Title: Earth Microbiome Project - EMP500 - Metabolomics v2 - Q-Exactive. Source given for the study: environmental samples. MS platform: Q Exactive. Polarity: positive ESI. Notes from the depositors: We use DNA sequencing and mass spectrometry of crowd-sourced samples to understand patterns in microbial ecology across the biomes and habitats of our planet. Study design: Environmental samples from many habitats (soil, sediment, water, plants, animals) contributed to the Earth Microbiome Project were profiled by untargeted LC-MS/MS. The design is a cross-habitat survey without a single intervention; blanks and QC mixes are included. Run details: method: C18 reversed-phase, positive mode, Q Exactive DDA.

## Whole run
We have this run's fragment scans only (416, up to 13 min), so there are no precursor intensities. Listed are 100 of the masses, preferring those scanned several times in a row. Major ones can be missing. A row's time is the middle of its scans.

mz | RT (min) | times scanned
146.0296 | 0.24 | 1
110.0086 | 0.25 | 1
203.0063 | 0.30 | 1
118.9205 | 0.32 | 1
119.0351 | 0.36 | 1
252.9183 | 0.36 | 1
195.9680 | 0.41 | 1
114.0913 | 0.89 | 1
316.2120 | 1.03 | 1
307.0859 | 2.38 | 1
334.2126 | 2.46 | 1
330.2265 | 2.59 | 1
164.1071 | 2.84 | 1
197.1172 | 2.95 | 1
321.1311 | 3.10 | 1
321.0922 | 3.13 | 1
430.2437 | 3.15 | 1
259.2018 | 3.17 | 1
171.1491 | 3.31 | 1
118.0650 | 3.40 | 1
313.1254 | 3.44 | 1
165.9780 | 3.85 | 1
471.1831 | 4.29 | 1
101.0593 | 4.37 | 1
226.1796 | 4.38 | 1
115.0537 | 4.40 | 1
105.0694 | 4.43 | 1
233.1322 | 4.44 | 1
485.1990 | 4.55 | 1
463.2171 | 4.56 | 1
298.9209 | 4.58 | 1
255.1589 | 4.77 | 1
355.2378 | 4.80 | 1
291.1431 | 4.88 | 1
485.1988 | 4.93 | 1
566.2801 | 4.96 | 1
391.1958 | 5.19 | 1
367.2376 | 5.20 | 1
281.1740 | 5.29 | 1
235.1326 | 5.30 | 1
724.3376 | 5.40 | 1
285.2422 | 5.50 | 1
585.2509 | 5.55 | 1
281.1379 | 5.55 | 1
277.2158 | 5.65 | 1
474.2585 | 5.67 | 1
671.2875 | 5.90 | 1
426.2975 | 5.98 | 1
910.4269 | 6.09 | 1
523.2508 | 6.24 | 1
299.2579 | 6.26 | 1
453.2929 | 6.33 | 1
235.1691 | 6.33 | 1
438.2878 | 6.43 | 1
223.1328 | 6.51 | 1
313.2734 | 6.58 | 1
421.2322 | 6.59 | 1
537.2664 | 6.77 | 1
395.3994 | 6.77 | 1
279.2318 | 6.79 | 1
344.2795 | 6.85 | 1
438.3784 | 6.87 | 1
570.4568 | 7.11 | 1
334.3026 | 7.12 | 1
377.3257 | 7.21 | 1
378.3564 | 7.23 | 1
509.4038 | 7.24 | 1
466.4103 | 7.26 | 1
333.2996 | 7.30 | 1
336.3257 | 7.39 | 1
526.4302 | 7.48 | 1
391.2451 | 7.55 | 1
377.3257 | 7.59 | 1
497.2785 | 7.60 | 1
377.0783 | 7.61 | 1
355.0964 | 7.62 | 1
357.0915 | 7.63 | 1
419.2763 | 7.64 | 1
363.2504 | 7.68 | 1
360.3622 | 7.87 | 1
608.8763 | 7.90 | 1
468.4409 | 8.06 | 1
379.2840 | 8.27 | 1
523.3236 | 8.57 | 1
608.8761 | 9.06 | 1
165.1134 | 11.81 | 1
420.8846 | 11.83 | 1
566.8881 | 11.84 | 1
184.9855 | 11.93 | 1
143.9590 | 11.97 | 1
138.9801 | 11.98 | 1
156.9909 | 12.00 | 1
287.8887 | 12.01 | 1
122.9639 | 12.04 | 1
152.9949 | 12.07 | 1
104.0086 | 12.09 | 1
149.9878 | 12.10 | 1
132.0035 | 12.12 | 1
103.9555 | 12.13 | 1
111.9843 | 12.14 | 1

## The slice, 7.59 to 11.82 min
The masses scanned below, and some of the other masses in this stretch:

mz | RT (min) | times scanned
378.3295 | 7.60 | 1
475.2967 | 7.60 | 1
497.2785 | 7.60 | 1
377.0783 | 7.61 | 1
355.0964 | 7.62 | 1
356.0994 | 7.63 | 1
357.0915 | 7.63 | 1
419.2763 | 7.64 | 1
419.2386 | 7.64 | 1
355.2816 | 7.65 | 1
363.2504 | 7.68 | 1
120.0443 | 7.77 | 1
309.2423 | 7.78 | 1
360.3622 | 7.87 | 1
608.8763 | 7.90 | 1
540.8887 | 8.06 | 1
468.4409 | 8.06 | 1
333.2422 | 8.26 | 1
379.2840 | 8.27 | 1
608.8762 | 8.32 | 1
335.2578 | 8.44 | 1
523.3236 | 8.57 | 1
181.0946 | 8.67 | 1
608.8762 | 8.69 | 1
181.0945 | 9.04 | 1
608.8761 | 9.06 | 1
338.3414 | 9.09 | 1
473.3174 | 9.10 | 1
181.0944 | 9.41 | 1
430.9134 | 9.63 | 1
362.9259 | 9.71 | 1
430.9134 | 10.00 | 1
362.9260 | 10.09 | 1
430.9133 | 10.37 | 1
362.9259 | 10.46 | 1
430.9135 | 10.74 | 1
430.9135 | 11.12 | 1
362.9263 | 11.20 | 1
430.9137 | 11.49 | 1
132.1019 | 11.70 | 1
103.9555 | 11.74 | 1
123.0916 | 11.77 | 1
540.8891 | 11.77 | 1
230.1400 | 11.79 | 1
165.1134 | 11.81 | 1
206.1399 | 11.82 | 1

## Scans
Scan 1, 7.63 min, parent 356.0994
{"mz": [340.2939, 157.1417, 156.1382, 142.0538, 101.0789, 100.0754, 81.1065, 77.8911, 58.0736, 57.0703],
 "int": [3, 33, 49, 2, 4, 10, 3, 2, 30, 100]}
Fragments with one fitting formula: 156.1382 C9H18NO+, 100.0754 C5H10NO+, 57.0703 C4H9+.

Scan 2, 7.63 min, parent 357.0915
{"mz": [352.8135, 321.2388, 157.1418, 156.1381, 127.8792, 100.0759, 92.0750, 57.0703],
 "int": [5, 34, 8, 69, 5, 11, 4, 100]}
Fragments with one fitting formula: 156.1381 C9H18NO+, 100.0759 C5H10NO+, 57.0703 C4H9+.

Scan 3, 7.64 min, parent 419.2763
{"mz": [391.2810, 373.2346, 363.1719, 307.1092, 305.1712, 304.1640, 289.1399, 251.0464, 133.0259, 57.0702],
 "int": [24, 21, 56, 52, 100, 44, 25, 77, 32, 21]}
Neutral losses: CO to 391.2810, C2H6O to 373.2346. Fragments with one fitting formula: 57.0702 C4H9+.

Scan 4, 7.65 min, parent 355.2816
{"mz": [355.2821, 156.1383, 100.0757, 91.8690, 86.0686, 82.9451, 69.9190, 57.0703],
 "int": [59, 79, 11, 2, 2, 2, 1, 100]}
[M+Na]+ of C19H40O4; a weak lead is 2-[2-(2-tridecoxyethoxy)ethoxy]ethanol, CCCCCCCCCCCCCOCCOCCOCCO or something close to it. This ion alone may not settle the call.
Assigned peaks: m/z 57.0703 C4H9+; m/z 355.2821 precursor

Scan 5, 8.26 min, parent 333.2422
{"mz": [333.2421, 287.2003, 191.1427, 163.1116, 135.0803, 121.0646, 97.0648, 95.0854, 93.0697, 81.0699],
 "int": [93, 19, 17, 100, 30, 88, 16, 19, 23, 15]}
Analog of FA 18:4 ethyl ester; mass difference +27.9949, +CO. 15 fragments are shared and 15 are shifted. So [M+H]+ of C21H32O3. The formula is firmer than the structure.
Assigned peaks: m/z 81.0699 C6H9+; m/z 93.0697 C7H9+; m/z 95.0854 C7H11+; m/z 97.0648 C6H9O+; m/z 121.0646 C8H9O+; m/z 135.0803 C9H11O+; m/z 163.1116 C11H15O+; m/z 191.1427 C13H19O+; m/z 287.2003 C19H27O2+ (loss of C2H6O); m/z 333.2421 precursor

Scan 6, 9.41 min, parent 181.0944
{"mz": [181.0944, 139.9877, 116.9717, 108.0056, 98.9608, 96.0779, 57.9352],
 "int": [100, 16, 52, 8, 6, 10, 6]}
Best ion formula, uncertain: C7H14N2NaO2+.

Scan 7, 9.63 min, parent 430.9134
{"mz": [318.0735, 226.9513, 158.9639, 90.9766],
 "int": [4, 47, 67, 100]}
Likely salt cluster ion.

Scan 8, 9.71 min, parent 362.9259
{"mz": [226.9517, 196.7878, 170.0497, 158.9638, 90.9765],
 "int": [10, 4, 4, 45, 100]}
Likely salt cluster ion.

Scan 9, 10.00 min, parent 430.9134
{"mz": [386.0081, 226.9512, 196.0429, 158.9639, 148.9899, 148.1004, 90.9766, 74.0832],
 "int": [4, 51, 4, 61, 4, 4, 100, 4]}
Likely salt cluster ion.

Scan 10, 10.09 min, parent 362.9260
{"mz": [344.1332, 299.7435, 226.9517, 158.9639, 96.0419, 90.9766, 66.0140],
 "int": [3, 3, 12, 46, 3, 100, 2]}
Likely salt cluster ion.

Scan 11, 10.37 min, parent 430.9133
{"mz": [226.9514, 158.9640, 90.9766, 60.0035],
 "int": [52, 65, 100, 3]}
Likely salt cluster ion.

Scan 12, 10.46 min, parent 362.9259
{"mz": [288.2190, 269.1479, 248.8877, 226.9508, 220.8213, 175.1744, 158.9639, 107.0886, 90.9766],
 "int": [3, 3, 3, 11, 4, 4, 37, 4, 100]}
Likely salt cluster ion.

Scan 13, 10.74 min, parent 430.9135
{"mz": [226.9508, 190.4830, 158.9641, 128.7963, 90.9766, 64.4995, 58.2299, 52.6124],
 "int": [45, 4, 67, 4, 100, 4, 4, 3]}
Likely salt cluster ion.

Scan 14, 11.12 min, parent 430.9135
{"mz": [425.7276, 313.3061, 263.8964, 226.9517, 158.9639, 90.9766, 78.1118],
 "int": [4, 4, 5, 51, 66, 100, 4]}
Likely salt cluster ion.

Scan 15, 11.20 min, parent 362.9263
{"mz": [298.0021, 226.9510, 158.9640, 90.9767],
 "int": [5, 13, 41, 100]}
Likely salt cluster ion.

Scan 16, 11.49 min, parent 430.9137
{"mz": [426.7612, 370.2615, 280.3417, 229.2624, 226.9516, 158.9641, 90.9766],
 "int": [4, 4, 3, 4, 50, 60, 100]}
Likely salt cluster ion.

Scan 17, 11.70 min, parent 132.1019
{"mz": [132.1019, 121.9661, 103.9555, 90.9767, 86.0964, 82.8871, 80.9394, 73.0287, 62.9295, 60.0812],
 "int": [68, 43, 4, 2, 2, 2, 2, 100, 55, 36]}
C6H14NO2+; most likely C6H14NO2 as [M]+. No structure assigned.
Ranked candidates: 2-formyloxyethyl(trimethyl)azanium, C[N+](C)(C)CCOC=O as [M]+ 44%; Beta-alanine betaine, C[N+](C)(C)CCC(=O)[O-] as [M+H]+ 11%; something else 45%
Assigned peaks: m/z 60.0812 C3H10N+ (loss of C3H4O2); m/z 73.0287 C3H5O2+ (loss of C3H9N); m/z 132.1019 precursor

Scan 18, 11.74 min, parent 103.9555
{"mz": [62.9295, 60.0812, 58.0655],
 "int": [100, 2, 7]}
Likely inorganic or metal-containing ion. This scan alone may not settle the call.

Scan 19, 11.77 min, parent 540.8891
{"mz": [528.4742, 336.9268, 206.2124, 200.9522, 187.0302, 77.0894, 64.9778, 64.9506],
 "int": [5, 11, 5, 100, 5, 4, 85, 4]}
Likely inorganic or metal-containing ion.

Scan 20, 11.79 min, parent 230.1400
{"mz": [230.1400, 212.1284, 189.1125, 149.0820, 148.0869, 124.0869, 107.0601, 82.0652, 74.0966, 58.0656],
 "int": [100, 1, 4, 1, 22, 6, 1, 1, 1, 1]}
[M+H]+ of C12H15N5; best candidate, uncertain: Cc1cc(Nc2cc(C)nc(C)n2)nc(C)n1.
Ranked candidates for C12H15N5 [M+H]+: Cc1cc(Nc2cc(C)nc(C)n2)nc(C)n1 60%; Cc1cc(C)nc(Nc2nc(C)cc(C)n2)n1 5%; something else 35%
Assigned peaks: m/z 74.0966 C4H12N+; m/z 82.0652 C5H8N+; m/z 107.0601 C6H7N2+; m/z 124.0869 C6H10N3+; m/z 148.0869 C8H10N3+ (loss of C4H6N2); m/z 149.0820 C7H9N4+ (loss of C5H7N); m/z 189.1125 C10H13N4+ (loss of C2H3N); m/z 230.1400 precursor

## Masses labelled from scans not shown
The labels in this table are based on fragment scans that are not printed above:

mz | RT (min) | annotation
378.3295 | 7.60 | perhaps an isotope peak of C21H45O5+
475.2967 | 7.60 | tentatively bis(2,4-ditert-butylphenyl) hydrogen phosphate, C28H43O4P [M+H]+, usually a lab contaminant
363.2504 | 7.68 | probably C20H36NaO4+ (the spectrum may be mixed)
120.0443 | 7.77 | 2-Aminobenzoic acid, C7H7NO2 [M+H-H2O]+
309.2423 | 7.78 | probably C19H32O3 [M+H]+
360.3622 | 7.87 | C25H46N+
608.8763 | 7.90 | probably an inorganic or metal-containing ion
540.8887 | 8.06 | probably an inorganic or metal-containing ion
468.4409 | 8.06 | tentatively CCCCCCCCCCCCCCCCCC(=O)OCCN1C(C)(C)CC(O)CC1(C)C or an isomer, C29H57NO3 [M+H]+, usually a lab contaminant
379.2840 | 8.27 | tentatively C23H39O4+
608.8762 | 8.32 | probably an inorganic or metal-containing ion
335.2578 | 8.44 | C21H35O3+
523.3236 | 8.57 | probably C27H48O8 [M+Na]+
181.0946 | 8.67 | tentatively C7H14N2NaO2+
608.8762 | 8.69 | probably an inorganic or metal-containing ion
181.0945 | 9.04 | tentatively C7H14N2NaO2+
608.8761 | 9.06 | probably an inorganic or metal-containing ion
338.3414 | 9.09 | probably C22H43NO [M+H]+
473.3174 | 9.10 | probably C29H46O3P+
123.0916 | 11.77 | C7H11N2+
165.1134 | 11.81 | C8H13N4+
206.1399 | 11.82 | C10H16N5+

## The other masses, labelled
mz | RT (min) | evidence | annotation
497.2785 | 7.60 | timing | probably [M+Na]+ of the molecule that gives 475.2967 (C28H43O4P), usually a lab contaminant
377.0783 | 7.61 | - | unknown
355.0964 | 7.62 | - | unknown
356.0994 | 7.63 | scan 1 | unknown
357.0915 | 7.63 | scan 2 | unknown
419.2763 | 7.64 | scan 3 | unknown
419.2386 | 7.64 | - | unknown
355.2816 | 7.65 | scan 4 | tentatively 2-[2-(2-tridecoxyethoxy)ethoxy]ethanol or an isomer, C19H40O4 [M+Na]+, usually a lab contaminant
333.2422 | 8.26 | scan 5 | probably C21H32O3 [M+H]+
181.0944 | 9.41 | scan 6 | tentatively C7H14N2NaO2+
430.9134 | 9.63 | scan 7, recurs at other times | probably a salt cluster ion (perhaps background, or a peak's tail)
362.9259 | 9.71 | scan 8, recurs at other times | probably a salt cluster ion (perhaps background, or a peak's tail)
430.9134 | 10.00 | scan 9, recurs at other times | probably a salt cluster ion (perhaps background, or a peak's tail)
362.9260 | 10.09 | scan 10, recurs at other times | probably a salt cluster ion (perhaps background, or a peak's tail)
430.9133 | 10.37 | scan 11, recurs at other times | probably a salt cluster ion (perhaps background, or a peak's tail)
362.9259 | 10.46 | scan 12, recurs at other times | probably a salt cluster ion (perhaps background, or a peak's tail)
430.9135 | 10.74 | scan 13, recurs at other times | probably a salt cluster ion (perhaps background, or a peak's tail)
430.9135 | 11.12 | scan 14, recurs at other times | probably a salt cluster ion (perhaps background, or a peak's tail)
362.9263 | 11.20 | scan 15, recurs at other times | probably a salt cluster ion (perhaps background, or a peak's tail)
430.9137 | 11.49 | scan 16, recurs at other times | probably a salt cluster ion (perhaps background, or a peak's tail)
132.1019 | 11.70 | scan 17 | probably C6H14NO2 [M]+
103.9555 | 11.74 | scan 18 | probably an inorganic or metal-containing ion
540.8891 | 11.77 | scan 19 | probably an inorganic or metal-containing ion
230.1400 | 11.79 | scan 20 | tentatively Cc1cc(Nc2cc(C)nc(C)n2)nc(C)n1, C12H15N5 [M+H]+

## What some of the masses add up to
- At 7.60 min, 2 masses probably come from one molecule, tentatively bis(2,4-ditert-butylphenyl) hydrogen phosphate (C28H43O4P), usually a lab contaminant: 475.2967 [M+H]+ and 497.2785 [M+Na]+.